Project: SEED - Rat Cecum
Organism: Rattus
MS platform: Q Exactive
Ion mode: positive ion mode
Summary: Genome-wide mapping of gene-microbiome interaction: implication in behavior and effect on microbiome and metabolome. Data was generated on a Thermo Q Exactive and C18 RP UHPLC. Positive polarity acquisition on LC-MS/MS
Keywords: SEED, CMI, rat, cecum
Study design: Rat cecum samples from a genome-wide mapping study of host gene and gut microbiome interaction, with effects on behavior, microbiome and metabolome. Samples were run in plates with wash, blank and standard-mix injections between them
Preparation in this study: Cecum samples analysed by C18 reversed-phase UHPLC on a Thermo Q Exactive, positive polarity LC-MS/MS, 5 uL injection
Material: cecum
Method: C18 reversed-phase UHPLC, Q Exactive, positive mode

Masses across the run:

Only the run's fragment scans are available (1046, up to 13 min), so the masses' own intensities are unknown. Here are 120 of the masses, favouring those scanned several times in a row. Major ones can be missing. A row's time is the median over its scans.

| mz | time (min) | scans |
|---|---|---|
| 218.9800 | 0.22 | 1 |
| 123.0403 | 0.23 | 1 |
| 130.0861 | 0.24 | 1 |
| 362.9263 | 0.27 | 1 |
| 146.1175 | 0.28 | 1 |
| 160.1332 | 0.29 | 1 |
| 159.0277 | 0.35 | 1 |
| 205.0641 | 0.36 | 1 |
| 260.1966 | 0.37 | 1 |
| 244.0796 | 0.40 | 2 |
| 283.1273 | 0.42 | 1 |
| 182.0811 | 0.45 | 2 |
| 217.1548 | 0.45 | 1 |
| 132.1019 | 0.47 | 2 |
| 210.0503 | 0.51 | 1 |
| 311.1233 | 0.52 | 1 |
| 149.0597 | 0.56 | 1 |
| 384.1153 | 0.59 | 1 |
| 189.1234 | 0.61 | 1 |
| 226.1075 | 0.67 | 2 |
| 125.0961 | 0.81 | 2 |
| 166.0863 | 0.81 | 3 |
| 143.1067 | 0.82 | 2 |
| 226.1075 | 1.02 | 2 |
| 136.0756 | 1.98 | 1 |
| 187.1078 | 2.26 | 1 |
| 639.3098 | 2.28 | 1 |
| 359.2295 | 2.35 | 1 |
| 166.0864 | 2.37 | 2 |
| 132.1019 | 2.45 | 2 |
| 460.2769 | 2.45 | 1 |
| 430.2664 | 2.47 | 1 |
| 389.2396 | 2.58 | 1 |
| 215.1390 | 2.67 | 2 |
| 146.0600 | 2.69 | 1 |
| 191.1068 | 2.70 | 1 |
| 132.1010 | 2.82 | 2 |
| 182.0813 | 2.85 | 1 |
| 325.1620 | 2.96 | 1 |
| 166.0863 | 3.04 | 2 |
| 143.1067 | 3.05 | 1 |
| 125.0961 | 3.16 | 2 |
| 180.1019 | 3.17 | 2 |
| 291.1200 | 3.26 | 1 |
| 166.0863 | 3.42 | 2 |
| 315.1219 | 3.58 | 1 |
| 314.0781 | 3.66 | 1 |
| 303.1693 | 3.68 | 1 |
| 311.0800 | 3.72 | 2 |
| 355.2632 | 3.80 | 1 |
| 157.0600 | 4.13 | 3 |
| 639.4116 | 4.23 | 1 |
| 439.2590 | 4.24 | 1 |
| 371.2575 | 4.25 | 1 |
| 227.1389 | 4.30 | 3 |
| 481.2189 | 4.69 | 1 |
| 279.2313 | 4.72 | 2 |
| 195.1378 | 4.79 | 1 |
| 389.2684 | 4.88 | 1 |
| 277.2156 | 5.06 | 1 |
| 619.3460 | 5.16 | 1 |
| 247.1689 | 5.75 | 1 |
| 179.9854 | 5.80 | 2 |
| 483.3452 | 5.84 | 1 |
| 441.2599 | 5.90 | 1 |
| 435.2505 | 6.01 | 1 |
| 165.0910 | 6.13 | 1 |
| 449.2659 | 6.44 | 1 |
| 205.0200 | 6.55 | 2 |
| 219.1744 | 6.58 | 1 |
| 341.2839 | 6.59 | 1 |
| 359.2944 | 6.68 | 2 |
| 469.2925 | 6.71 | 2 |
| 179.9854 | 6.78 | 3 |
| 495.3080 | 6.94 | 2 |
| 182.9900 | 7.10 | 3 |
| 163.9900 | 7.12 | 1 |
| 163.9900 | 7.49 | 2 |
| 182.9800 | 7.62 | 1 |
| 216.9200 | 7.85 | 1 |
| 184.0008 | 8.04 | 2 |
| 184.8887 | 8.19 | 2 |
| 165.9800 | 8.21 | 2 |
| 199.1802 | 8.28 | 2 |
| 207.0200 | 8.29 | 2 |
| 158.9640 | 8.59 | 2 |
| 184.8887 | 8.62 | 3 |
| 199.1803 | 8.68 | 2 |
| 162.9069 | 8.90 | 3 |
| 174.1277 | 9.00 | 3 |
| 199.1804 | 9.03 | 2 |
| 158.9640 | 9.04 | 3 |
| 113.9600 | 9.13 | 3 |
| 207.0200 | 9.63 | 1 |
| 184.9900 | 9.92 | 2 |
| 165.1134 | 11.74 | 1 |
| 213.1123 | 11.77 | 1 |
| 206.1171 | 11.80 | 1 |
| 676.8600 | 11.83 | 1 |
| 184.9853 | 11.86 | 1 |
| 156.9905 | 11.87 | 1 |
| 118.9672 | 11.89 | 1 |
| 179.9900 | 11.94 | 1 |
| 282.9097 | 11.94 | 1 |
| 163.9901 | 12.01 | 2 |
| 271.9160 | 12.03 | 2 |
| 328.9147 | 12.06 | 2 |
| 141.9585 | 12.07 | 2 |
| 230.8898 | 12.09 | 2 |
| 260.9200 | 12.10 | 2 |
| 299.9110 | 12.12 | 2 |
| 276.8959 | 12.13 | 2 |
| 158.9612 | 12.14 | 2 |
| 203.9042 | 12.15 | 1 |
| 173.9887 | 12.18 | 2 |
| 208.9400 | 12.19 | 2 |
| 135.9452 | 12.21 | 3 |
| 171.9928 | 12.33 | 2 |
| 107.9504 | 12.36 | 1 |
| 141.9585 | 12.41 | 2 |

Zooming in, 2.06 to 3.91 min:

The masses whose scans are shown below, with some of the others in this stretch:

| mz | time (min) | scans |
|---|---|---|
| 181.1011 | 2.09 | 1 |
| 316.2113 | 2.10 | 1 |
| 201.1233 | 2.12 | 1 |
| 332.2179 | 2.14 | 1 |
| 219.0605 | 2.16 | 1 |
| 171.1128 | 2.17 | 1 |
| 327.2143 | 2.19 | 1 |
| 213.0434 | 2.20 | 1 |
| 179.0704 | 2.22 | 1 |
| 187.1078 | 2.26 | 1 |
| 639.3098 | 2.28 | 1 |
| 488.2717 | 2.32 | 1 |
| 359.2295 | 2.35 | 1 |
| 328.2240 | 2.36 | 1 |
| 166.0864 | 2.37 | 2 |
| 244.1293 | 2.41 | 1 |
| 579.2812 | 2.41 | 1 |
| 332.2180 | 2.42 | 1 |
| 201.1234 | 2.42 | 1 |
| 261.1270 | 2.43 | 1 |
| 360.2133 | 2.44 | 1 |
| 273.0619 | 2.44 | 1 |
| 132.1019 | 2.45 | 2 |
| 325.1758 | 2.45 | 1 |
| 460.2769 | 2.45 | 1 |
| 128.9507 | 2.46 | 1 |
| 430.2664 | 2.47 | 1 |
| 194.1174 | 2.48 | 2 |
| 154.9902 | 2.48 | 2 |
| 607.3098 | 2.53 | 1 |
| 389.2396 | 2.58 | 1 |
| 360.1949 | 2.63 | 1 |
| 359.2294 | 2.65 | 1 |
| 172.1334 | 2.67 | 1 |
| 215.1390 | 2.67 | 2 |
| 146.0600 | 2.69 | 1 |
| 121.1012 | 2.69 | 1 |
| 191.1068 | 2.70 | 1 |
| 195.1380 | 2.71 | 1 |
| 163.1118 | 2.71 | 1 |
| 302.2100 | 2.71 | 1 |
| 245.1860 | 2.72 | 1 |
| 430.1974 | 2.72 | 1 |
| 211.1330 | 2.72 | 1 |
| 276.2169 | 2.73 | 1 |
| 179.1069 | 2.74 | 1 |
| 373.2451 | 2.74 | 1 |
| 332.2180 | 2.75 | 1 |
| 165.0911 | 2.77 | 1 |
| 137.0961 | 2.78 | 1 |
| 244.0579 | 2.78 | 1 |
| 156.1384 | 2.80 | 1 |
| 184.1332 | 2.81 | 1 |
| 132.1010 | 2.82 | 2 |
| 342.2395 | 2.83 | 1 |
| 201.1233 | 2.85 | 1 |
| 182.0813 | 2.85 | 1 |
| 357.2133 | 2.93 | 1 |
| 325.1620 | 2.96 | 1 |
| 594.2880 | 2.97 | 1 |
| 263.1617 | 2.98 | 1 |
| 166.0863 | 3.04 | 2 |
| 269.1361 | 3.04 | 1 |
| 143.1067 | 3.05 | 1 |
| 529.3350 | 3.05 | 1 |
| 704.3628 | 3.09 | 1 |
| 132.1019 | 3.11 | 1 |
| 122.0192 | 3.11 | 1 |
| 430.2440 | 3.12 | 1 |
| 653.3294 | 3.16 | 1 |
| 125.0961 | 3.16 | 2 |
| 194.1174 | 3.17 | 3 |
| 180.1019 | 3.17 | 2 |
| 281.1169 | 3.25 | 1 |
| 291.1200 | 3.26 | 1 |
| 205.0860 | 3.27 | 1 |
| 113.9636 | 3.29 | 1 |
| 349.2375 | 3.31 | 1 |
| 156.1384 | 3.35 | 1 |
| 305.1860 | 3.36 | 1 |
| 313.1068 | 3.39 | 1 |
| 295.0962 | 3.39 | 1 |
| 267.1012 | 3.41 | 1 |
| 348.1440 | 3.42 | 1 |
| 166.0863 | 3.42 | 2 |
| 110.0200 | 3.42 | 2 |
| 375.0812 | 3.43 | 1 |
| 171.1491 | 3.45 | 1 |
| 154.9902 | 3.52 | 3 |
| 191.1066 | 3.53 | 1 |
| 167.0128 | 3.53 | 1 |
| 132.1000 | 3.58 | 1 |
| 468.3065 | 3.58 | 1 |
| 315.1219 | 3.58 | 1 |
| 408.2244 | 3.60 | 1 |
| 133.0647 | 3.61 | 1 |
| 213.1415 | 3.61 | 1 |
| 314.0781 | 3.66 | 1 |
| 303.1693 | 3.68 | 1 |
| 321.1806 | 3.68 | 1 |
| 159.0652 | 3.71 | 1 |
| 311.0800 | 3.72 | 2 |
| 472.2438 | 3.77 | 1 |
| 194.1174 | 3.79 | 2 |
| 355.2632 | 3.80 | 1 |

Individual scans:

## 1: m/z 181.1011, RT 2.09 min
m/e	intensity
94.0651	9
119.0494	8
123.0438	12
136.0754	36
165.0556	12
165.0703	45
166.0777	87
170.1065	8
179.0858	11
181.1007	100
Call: Tentative composition C14H13+. Possibly formed in the source.
Annotated peaks: 181.1007 = precursor | 166.0777 = C13H10+• | 165.0703 = C13H9+ (loss of CH4)

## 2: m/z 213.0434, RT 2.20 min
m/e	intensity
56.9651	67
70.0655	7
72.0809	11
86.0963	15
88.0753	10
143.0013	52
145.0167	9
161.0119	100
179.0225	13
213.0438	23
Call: Small ions: 70.0655 C4H8N+.

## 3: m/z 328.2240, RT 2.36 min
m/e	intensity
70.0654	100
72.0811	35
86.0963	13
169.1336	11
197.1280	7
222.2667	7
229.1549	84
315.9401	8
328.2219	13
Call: [M+H]+ of C16H29N3O4; a weak lead is Diprotin B, CC(C)CC(NC(=O)C1CCCN1C(=O)C(N)C(C)C)C(=O)O or something close to it. Class: Carboxylic acids and derivatives.
Annotated peaks: 328.2219 = precursor | 229.1549 = C11H21N2O3+ (loss of C5H9NO) | 197.1280 = C10H17N2O2+ | 169.1336 = C9H17N2O+ | 86.0963 = C5H12N+ | 72.0811 = C4H10N+ | 70.0654 = C4H8N+
Candidates for C16H29N3O4 [M+H]+, with the chance of each: 30% Diprotin B, CC(C)CC(NC(=O)C1CCCN1C(=O)C(N)C(C)C)C(=O)O | 11% CCC(C)C(NC(=O)C1CCCN1C(=O)C(N)C(C)C)C(=O)O | 59% not listed

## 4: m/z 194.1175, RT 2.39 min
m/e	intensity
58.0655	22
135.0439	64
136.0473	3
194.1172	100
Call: [M]+ of C11H16NO2; best candidate, uncertain: (4-carboxyphenyl)methyl-trimethylazanium, C[N+](C)(C)Cc1ccc(C(=O)O)cc1.
Annotated peaks: 194.1172 = precursor | 135.0439 = C8H7O2+ (loss of C3H9N) | 58.0655 = C3H8N+
Candidates for C11H16NO2 [M]+, with the chance of each: 58% (4-carboxyphenyl)methyl-trimethylazanium, C[N+](C)(C)Cc1ccc(C(=O)O)cc1 | 6% (3-carboxyphenyl)methyl-trimethylazanium, C[N+](C)(C)Cc1cccc(C(=O)O)c1 | 36% not listed

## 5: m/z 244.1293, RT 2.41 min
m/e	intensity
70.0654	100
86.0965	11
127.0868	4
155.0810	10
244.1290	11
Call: [M+H]+ of C10H17N3O4; a weak lead is Pro-Gly-Ala, CC(NC(=O)CNC(=O)C1CCCN1)C(=O)O or something close to it. Class: Carboxylic acids and derivatives.
Annotated peaks: 244.1290 = precursor | 155.0810 = C7H11N2O2+ (loss of C3H7NO2) | 86.0965 = C5H12N+ | 70.0654 = C4H8N+
Candidates for C10H17N3O4 [M+H]+, with the chance of each: 44% Pro-Gly-Ala, CC(NC(=O)CNC(=O)C1CCCN1)C(=O)O | 56% not listed

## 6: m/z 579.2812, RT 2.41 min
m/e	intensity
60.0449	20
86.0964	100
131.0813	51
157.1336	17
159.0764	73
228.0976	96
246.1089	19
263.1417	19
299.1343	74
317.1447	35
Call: C23H43N6O9S+; most likely C23H42N6O9S as [M+H]+. No structure assigned. Class: Polypeptides.
Annotated peaks: 317.1447 = C12H21N4O6+ | 246.1089 = C9H16N3O5+ | 228.0976 = C9H14N3O4+ | 159.0764 = C6H11N2O3+ | 157.1336 = C8H17N2O+ | 131.0813 = C5H11N2O2+ | 86.0964 = C5H12N+ | 60.0449 = C2H6NO+

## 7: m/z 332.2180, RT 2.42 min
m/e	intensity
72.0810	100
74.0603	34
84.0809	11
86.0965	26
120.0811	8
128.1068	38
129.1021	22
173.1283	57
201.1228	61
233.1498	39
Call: C15H30N3O5+; most likely C15H29N3O5 as [M+H]+. No structure assigned. Class: Polypeptides.
Annotated peaks: 233.1498 = C10H21N2O4+ (loss of C5H9NO) | 201.1228 = C9H17N2O3+ | 173.1283 = C8H17N2O2+ | 129.1021 = C6H13N2O+ | 128.1068 = C7H14NO+ | 120.0811 = C8H10N+ | 86.0965 = C5H12N+ | 84.0809 = C5H10N+ | 74.0603 = C3H8NO+ | 72.0810 = C4H10N+
Candidates for C15H29N3O5 [M+H]+, with the chance of each: 16% Val-Thr-Leu, CC(C)CC(NC(=O)C(NC(=O)C(N)C(C)C)C(C)O)C(=O)O | 6% Val-Thr-Ile, CCC(C)C(NC(=O)C(NC(=O)C(N)C(C)C)C(C)O)C(=O)O | 78% not listed

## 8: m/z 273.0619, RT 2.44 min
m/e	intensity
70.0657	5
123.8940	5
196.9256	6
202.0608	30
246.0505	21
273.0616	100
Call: Tentative composition C12H9N4O4+. A better scan would help confirm this.
Annotated peaks: 273.0616 = precursor | 246.0505 = C11H8N3O4+ (loss of HCN) | 202.0608 = C10H8N3O2+ (loss of C2HNO2)
Candidates for C12H8N4O4 [M+H]+, with the chance of each: 7% 10-methyl-2,4-dioxobenzo[g]pteridine-7-carboxylic acid, Cn1c2nc(=O)[nH]c(=O)c-2nc2cc(C(=O)O)ccc21 | 3% 8-methyl-2,4-dioxo-1H-benzo[g]pteridine-7-carboxylic acid, Cc1cc2nc3[nH]c(=O)[nH]c(=O)c3nc2cc1C(=O)O | 90% not listed

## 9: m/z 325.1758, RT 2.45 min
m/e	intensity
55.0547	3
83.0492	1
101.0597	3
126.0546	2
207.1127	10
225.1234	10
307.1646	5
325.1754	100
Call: Tentative composition C16H25N2O5+. A better scan would help confirm this.
Annotated peaks: 325.1754 = precursor | 307.1646 = C16H23N2O4+ (loss of H2O) | 225.1234 = C11H17N2O3+ | 207.1127 = C11H15N2O2+ | 126.0546 = C6H8NO2+ | 101.0597 = C5H9O2+ | 83.0492 = C5H7O+ | 55.0547 = C4H7+

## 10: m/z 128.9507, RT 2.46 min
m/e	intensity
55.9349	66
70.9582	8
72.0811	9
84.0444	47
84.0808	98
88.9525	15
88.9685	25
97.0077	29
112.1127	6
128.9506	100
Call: Likely inorganic or metal-containing ion.

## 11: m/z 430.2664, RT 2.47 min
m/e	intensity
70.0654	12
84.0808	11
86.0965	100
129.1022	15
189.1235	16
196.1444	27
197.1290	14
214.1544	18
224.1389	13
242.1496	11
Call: C19H36N5O6+; most likely C19H35N5O6 as [M+H]+. No structure assigned. Class: Polypeptides.
Annotated peaks: 242.1496 = C11H20N3O3+ | 224.1389 = C11H18N3O2+ | 214.1544 = C10H20N3O2+ | 197.1290 = C10H17N2O2+ | 196.1444 = C10H18N3O+ | 189.1235 = C8H17N2O3+ | 129.1022 = C6H13N2O+ | 86.0965 = C5H12N+ | 84.0808 = C5H10N+ | 70.0654 = C4H8N+
Candidates for C19H35N5O6 [M+H]+, with the chance of each: 17% CC(C)CC(NC(=O)C(N)CCC(N)=O)C(=O)NC(CC(C)C)C(=O)NCC(=O)O | 83% not listed

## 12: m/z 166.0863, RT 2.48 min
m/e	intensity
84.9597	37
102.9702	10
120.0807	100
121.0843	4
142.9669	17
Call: [M+H]+ of C9H11NO2, probably Phenylalanine, NC(Cc1ccccc1)C(=O)O. A better scan would help confirm this.
Annotated peaks: 120.0807 = C8H10N+ phenylalanine immonium
Candidates for C9H11NO2 [M+H]+, with the chance of each: 81% Phenylalanine, NC(Cc1ccccc1)C(=O)O | 19% not listed

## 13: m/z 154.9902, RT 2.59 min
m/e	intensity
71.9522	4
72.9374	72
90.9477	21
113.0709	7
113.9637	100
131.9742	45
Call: Likely inorganic or metal-containing ion.

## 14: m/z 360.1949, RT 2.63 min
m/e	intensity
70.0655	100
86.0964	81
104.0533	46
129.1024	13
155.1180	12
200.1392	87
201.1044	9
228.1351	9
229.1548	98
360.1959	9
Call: [M+H]+ of C16H29N3O4S; a weak lead is Met-Pro-Ile, CCC(C)C(NC(=O)C1CCCN1C(=O)C(N)CCSC)C(=O)O or something close to it.
Annotated peaks: 360.1959 = precursor | 229.1548 = C11H21N2O3+ | 228.1351 = C10H18N3O3+ | 200.1392 = C9H18N3O2+ | 155.1180 = C8H15N2O+ | 129.1024 = C6H13N2O+ | 104.0533 = C4H10NS+ | 86.0964 = C5H12N+ | 70.0655 = C4H8N+
Candidates for C16H29N3O4S [M+H]+, with the chance of each: 23% Met-Pro-Ile, CCC(C)C(NC(=O)C1CCCN1C(=O)C(N)CCSC)C(=O)O | 77% not listed

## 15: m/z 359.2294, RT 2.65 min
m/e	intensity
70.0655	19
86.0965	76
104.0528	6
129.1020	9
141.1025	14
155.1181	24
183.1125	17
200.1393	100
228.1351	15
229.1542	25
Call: [M+H]+ of C16H30N4O5; a weak lead is Asn-Ile-Leu, CCC(C)C(NC(=O)C(N)CC(N)=O)C(=O)NC(CC(C)C)C(=O)O or something close to it. Class: Polypeptides.
Annotated peaks: 229.1542 = C11H21N2O3+ | 228.1351 = C10H18N3O3+ | 200.1393 = C9H18N3O2+ | 183.1125 = C9H15N2O2+ | 155.1181 = C8H15N2O+ | 141.1025 = C7H13N2O+ | 129.1020 = C6H13N2O+ | 86.0965 = C5H12N+ | 70.0655 = C4H8N+

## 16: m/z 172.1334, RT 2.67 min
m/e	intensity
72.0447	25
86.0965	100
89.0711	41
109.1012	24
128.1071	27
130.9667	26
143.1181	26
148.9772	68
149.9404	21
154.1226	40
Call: C9H18NO2+; most likely C9H17NO2 as [M+H]+. No structure assigned.
Annotated peaks: 154.1226 = C9H16NO+ (loss of H2O) | 128.1071 = C7H14NO+ (loss of C2H4O) | 109.1012 = C8H13+ (loss of CH5NO2) | 86.0965 = C5H12N+ (loss of C4H6O2) | 72.0447 = C3H6NO+

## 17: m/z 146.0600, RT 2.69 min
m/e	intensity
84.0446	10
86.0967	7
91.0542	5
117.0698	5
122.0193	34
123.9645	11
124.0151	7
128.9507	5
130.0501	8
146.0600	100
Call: Ion formula C9H8NO+; adduct and structure open.

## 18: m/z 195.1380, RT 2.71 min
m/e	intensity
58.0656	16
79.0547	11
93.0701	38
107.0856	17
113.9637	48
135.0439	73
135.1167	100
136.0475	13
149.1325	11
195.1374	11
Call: C12H19O2+; most likely C12H18O2 as [M+H]+. No structure assigned.
Annotated peaks: 195.1374 = precursor | 149.1325 = C11H17+ (loss of CH2O2) | 135.1167 = C10H15+ (loss of C2H4O2) | 107.0856 = C8H11+ (loss of C4H8O2) | 93.0701 = C7H9+ | 79.0547 = C6H7+
Candidates, with the chance of each: 34% C=C(C)C1CC=C(C)C(OC(C)=O)C1 as [M+H]+ | 4% cucurbic acid, CCC=CCC1C(O)CCC1CC(=O)O as [M+H-H2O]+ | 62% not listed

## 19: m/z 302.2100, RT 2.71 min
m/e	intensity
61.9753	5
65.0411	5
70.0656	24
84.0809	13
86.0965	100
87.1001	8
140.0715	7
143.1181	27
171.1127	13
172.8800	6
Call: Small ions: 86.0965 C5H12N+, 84.0809 C5H10N+, 70.0656 C4H8N+. Often a marker: 86.0965 (leucine or isoleucine immonium), 70.0656 (proline immonium); isomers are possible. Tentative formulas, best first: C19H28NO2+, score 0.22.

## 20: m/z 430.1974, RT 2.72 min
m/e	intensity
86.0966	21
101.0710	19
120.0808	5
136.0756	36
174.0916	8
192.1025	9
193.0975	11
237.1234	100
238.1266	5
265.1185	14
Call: [M+H]+ of C22H27N3O6; probably Thr-Tyr-Phe, CC(O)C(N)C(=O)NC(Cc1ccc(O)cc1)C(=O)NC(Cc1ccccc1)C(=O)O or a near isomer.
Annotated peaks: 265.1185 = C13H17N2O4+ | 237.1234 = C12H17N2O3+ | 193.0975 = C10H13N2O2+ | 192.1025 = C11H14NO2+ | 174.0916 = C11H12NO+ | 136.0756 = C8H10NO+ | 120.0808 = C8H10N+ | 101.0710 = C4H9N2O+ | 86.0966 = C5H12N+

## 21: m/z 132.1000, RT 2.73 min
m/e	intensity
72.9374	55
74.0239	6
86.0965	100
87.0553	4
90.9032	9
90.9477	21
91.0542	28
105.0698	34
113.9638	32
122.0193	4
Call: C6H14NO2+; most likely C6H13NO2 as [M+H]+. No structure assigned. Some main peaks are unassigned, so the spectrum may be mixed.

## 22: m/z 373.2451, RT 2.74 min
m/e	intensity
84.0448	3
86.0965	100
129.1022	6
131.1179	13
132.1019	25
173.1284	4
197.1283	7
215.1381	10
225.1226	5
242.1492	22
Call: [M+H]+ of C17H32N4O5; a weak lead is Gln-Leu-Ile, CCC(C)C(NC(=O)C(CC(C)C)NC(=O)C(N)CCC(N)=O)C(=O)O or something close to it.
Annotated peaks: 242.1492 = C11H20N3O3+ | 225.1226 = C11H17N2O3+ | 215.1381 = C10H19N2O3+ | 197.1283 = C10H17N2O2+ | 132.1019 = C6H14NO2+ | 131.1179 = C6H15N2O+ | 129.1022 = C6H13N2O+ | 86.0965 = C5H12N+

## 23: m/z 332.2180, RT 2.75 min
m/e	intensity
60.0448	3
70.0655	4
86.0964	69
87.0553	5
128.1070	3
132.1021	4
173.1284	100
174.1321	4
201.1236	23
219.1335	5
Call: C15H30N3O5+; most likely C15H29N3O5 as [M+H]+. No structure assigned. Class: Carboxylic acids and derivatives.
Annotated peaks: 219.1335 = C9H19N2O4+ | 201.1236 = C9H17N2O3+ | 173.1284 = C8H17N2O2+ | 87.0553 = C3H7N2O+ | 86.0964 = C5H12N+ | 70.0655 = C4H8N+
Candidates for C15H29N3O5 [M+H]+, with the chance of each: 16% Ser-Ile-Ile, CCC(C)C(NC(=O)C(NC(=O)C(N)CO)C(C)CC)C(=O)O | 10% Ser-Ile-Leu, CCC(C)C(NC(=O)C(N)CO)C(=O)NC(CC(C)C)C(=O)O | 4% Ser-Leu-Leu, CC(C)CC(NC(=O)C(CC(C)C)NC(=O)C(N)CO)C(=O)O | 4% Ser-Leu-Ile, CCC(C)C(NC(=O)C(CC(C)C)NC(=O)C(N)CO)C(=O)O | 66% not listed

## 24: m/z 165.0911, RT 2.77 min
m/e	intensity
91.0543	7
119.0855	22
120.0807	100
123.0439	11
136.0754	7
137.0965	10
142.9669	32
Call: Neutral losses: CO to 137.0965, C3H6 to 123.0439, CH2O2 to 119.0855. Small ions: 137.0965 C9H13O+, 136.0754 C8H10NO+, 123.0439 C7H7O2+, 120.0807 C8H10N+, 119.0855 C9H11+, 91.0543 C7H7+. Often a marker: 120.0807 (phenylalanine immonium); isomers are possible.

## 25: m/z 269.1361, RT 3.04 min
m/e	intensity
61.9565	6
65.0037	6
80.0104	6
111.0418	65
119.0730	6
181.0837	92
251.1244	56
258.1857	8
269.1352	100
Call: Tentative composition C12H22NaO5+.
Annotated peaks: 269.1352 = precursor | 251.1244 = C12H20NaO4+ (loss of H2O) | 181.0837 = C8H14NaO3+ (loss of C4H8O2) | 111.0418 = C4H8NaO2+

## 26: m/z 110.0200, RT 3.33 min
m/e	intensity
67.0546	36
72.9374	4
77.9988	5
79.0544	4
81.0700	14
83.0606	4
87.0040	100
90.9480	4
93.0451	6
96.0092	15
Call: Likely inorganic or metal-containing ion. A better scan would help confirm this.

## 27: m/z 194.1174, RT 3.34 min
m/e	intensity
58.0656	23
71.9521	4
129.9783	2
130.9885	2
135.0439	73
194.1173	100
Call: [M]+ of C11H16NO2; best candidate, uncertain: (4-carboxyphenyl)methyl-trimethylazanium, C[N+](C)(C)Cc1ccc(C(=O)O)cc1.
Annotated peaks: 194.1173 = precursor | 135.0439 = C8H7O2+ (loss of C3H9N) | 58.0656 = C3H8N+
Candidates for C11H16NO2 [M]+, with the chance of each: 58% (4-carboxyphenyl)methyl-trimethylazanium, C[N+](C)(C)Cc1ccc(C(=O)O)cc1 | 6% (3-carboxyphenyl)methyl-trimethylazanium, C[N+](C)(C)Cc1cccc(C(=O)O)c1 | 36% not listed

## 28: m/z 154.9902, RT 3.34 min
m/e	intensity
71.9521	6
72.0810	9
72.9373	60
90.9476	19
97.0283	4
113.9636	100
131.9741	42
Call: Likely inorganic or metal-containing ion.

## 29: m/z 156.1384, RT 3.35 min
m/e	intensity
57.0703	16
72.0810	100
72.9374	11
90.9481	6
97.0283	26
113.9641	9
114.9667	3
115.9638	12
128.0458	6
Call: C9H18NO+; most likely C9H17NO as [M+H]+. No structure assigned.
Annotated peaks: 72.0810 = C4H10N+ (loss of C5H8O) | 57.0703 = C4H9+ (loss of C5H9NO)

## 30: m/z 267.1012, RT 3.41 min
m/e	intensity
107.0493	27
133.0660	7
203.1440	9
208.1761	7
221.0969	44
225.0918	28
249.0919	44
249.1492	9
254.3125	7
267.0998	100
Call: Neutral losses: H2O to 249.0919, C2H2O to 225.0918, CH2O2 to 221.0969. Tentative formulas, best first: C17H15O3+, score 0.97. Assuming C17H15O3+: peaks explained: 249.0919 C17H13O2+, 225.0918 C15H13O2+, 221.0969 C16H13O+, 107.0493 C7H7O+.

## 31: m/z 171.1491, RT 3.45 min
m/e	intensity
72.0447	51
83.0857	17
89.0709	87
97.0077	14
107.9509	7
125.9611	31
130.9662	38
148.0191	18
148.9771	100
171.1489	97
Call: Tentative composition C9H19N2O+.

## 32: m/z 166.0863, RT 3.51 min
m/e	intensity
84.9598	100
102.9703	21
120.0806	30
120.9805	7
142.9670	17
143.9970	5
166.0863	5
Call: Ion formula C9H12NO2+; adduct and structure open. Some main peaks are unassigned, so the spectrum may be mixed.

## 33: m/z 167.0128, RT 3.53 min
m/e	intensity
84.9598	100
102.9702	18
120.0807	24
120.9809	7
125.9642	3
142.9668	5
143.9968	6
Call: Probably not a sample metabolite as such: calcium adduct ion, CaC5H7N2O2+.

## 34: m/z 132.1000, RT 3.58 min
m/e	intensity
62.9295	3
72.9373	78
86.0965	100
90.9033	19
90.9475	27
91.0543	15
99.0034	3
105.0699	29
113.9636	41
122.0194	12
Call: C6H14NO2+; most likely C6H13NO2 as [M+H]+. No structure assigned. Some main peaks are unassigned, so the spectrum may be mixed.

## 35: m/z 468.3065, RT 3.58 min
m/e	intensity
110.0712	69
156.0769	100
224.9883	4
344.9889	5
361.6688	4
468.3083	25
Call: C24H42N3O6+; most likely C24H41N3O6 as [M+H]+. No structure assigned. Class: Carboxylic acids and derivatives.
Annotated peaks: 468.3083 = precursor | 156.0769 = C6H10N3O2+ | 110.0712 = C5H8N3+

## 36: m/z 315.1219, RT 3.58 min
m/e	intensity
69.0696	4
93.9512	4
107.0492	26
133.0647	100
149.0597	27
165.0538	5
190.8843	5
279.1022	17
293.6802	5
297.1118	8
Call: C18H19O5+; most likely C18H18O5 as [M+H]+. No structure assigned. Class: Furanoid lignans.
Annotated peaks: 297.1118 = C18H17O4+ (loss of H2O) | 279.1022 = C18H15O3+ (loss of 2 H2O) | 165.0538 = C9H9O3+ | 149.0597 = C9H9O2+ | 133.0647 = C9H9O+ | 107.0492 = C7H7O+
Candidates for C18H18O5 [M+H]+, with the chance of each: 26% 5-Hydroxyenterolactone, O=C1OCC(Cc2cccc(O)c2)C1Cc1cc(O)cc(O)c1 | 10% 4'-Hydroxyenterolactone, O=C1OCC(Cc2ccc(O)c(O)c2)C1Cc1cccc(O)c1 | 8% 4-Hydroxyenterolactone, O=C1OCC(Cc2cccc(O)c2)C1Cc1ccc(O)c(O)c1 | 4% 6'-Hydroxyenterolactone, O=C1OCC(Cc2cc(O)ccc2O)C1Cc1cccc(O)c1 | 4% 6-Hydroxyenterolactone, O=C1OCC(Cc2cccc(O)c2)C1Cc1cc(O)ccc1O | 48% not listed

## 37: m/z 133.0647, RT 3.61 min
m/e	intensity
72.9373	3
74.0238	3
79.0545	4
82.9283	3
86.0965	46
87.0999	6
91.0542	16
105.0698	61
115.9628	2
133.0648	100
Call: Neutral losses: CO to 105.0698, C2H2O to 91.0542. Small ions: 105.0698 C8H9+, 91.0542 C7H7+, 86.0965 C5H12N+, 79.0545 C6H7+. Often a marker: 91.0542 (benzyl or tropylium), 86.0965 (leucine or isoleucine immonium); isomers are possible.

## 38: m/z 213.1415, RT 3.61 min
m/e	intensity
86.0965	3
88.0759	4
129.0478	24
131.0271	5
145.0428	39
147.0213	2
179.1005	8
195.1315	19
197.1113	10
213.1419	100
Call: Likely inorganic or metal-containing ion. A better scan would help confirm this.

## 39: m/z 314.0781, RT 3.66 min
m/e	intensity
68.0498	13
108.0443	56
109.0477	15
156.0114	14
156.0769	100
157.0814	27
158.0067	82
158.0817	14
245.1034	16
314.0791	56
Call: Small ions: 158.0817 C7H12NO3+, 156.0769 C6H10N3O2+, 108.0443 C6H6NO+, 68.0498 C4H6N+.

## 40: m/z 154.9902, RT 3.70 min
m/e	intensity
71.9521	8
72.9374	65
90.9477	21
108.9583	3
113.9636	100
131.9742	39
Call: Likely inorganic or metal-containing ion.

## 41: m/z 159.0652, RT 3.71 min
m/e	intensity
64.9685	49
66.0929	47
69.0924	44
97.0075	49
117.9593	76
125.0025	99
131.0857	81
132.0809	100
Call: Tentative composition C7H11O4+. A better scan would help confirm this.

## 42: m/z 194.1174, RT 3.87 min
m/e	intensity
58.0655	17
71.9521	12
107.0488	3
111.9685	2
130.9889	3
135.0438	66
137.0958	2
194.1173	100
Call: C11H16NO2+; most likely C11H16NO2 as [M]+. No structure assigned.
Annotated peaks: 194.1173 = precursor | 135.0438 = C8H7O2+ (loss of C3H9N) | 107.0488 = C7H7O+ (loss of C4H9NO) | 58.0655 = C3H8N+
Candidates for C11H16NO2 [M]+, with the chance of each: 48% (4-carboxyphenyl)methyl-trimethylazanium, C[N+](C)(C)Cc1ccc(C(=O)O)cc1 | 3% (3-carboxyphenyl)methyl-trimethylazanium, C[N+](C)(C)Cc1cccc(C(=O)O)c1 | 49% not listed

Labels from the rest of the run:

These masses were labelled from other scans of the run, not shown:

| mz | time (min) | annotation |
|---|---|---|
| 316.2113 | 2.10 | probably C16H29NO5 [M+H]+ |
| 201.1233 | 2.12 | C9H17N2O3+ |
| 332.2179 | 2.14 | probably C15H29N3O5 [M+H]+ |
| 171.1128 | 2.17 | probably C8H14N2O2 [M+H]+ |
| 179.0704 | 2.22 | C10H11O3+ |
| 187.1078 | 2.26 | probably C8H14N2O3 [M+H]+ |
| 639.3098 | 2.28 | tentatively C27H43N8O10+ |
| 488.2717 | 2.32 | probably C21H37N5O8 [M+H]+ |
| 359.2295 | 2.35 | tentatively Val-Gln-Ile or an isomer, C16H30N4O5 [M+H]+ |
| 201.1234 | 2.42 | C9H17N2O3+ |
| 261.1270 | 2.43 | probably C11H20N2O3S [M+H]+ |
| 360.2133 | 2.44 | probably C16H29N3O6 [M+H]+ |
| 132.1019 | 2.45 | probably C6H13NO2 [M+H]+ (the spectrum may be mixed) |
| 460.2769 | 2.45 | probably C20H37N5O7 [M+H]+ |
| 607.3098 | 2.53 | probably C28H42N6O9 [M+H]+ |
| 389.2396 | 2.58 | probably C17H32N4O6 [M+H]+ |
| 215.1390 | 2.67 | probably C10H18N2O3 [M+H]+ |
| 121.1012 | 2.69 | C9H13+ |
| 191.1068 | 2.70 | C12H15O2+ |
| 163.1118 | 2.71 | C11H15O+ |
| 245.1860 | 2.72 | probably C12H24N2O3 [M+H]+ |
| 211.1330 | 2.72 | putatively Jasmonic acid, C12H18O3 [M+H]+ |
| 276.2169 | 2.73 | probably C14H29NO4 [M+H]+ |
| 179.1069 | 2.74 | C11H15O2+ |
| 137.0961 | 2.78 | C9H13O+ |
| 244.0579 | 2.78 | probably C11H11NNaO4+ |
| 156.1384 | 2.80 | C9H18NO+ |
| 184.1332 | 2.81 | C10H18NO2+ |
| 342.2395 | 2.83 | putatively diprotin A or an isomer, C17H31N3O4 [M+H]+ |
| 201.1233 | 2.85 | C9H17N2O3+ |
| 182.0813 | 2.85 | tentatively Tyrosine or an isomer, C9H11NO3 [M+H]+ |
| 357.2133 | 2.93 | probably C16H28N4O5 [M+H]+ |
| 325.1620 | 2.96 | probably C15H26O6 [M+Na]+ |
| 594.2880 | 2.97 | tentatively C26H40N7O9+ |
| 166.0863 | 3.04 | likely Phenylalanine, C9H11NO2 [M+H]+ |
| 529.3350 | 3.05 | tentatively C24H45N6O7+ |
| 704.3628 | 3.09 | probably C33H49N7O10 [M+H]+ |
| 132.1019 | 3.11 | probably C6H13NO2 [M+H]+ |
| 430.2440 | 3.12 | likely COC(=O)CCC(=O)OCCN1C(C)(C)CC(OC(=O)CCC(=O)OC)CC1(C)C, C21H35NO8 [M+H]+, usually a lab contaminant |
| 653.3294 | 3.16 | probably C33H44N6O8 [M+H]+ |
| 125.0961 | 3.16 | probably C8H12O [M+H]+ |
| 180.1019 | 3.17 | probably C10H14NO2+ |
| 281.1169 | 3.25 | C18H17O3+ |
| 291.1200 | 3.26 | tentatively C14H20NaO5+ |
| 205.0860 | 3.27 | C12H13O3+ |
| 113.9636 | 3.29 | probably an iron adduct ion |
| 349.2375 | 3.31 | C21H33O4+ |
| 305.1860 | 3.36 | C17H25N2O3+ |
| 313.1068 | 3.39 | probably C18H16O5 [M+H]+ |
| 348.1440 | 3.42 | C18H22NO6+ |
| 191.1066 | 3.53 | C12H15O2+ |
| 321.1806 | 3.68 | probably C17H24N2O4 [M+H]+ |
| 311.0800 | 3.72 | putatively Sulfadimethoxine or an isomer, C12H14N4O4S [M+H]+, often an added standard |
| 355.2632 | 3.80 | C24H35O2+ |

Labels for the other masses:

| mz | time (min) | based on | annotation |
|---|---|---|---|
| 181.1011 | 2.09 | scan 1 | tentatively C14H13+ |
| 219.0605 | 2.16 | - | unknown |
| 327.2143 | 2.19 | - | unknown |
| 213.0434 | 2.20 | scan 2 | unknown |
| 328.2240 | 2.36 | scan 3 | tentatively Diprotin B or an isomer, C16H29N3O4 [M+H]+ |
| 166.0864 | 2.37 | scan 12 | likely Phenylalanine, C9H11NO2 [M+H]+ |
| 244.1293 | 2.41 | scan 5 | tentatively Pro-Gly-Ala or an isomer, C10H17N3O4 [M+H]+ |
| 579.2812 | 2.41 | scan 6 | probably C23H42N6O9S [M+H]+ |
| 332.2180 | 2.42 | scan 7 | probably C15H29N3O5 [M+H]+ |
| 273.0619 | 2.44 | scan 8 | tentatively C12H9N4O4+ |
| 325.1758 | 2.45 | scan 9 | tentatively C16H25N2O5+ |
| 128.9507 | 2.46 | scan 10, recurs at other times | probably an inorganic or metal-containing ion (perhaps background, or a peak's tail) |
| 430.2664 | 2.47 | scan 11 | probably C19H35N5O6 [M+H]+ |
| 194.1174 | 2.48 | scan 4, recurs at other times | tentatively (4-carboxyphenyl)methyl-trimethylazanium, C11H16NO2 [M]+, usually a lab contaminant (perhaps background, or a peak's tail) |
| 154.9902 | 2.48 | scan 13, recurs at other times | probably an inorganic or metal-containing ion (perhaps background, or a peak's tail) |
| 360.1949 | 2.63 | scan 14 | tentatively Met-Pro-Ile or an isomer, C16H29N3O4S [M+H]+ |
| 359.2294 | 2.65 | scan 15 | tentatively Asn-Ile-Leu or an isomer, C16H30N4O5 [M+H]+ |
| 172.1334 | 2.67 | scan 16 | probably C9H17NO2 [M+H]+ |
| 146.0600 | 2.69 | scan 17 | probably C9H8NO+ |
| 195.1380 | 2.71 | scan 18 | probably C12H18O2 [M+H]+ |
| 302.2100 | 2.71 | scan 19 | unknown |
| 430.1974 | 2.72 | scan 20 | likely Thr-Tyr-Phe or an isomer, C22H27N3O6 [M+H]+ |
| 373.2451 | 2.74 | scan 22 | tentatively Gln-Leu-Ile or an isomer, C17H32N4O5 [M+H]+ |
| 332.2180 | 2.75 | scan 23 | probably C15H29N3O5 [M+H]+ |
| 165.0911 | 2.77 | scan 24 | unknown |
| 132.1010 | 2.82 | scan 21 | probably C6H13NO2 [M+H]+ (the spectrum may be mixed) |
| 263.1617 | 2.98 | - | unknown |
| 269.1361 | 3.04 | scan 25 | tentatively C12H22NaO5+ |
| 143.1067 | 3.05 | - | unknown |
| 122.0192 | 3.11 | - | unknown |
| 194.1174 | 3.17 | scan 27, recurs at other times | tentatively (4-carboxyphenyl)methyl-trimethylazanium, C11H16NO2 [M]+, usually a lab contaminant (perhaps background, or a peak's tail) |
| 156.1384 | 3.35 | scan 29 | probably C9H17NO [M+H]+ |
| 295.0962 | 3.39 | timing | probably [M+H-H2O]+ of the molecule that gives 313.1068 (C18H16O5) |
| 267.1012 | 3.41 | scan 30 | unknown |
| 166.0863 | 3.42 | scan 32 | probably C9H12NO2+ (the spectrum may be mixed) |
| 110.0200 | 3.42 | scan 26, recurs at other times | probably an inorganic or metal-containing ion (perhaps background, or a peak's tail) |
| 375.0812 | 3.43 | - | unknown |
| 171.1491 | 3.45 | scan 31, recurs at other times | tentatively C9H19N2O+ (perhaps background, or a peak's tail) |
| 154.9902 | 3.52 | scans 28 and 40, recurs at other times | probably an inorganic or metal-containing ion (perhaps background, or a peak's tail) |
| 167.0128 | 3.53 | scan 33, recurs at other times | probably a calcium adduct ion (perhaps background, or a peak's tail) |
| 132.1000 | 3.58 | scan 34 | probably C6H13NO2 [M+H]+ (the spectrum may be mixed) |
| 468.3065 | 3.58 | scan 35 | probably C24H41N3O6 [M+H]+ |
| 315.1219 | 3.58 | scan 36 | probably C18H18O5 [M+H]+ |
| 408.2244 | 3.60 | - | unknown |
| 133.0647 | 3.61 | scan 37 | unknown |
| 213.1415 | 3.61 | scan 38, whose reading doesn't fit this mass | unknown |
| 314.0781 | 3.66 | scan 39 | unknown |
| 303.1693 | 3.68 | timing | probably [M+H-H2O]+ of the molecule that gives 321.1806 (C17H24N2O4) |
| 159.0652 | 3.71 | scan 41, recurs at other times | tentatively C7H11O4+ (perhaps background, or a peak's tail) |
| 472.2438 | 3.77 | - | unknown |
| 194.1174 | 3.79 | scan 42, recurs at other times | probably C11H16NO2 [M]+ (perhaps background, or a peak's tail) |

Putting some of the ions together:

- At 3.39 min, 2 masses probably come from one molecule, C18H16O5: 313.1068 [M+H]+ and 295.0962 [M+H-H2O]+.
- At 3.68 min, 2 masses probably come from one molecule, C17H24N2O4: 321.1806 [M+H]+ and 303.1693 [M+H-H2O]+.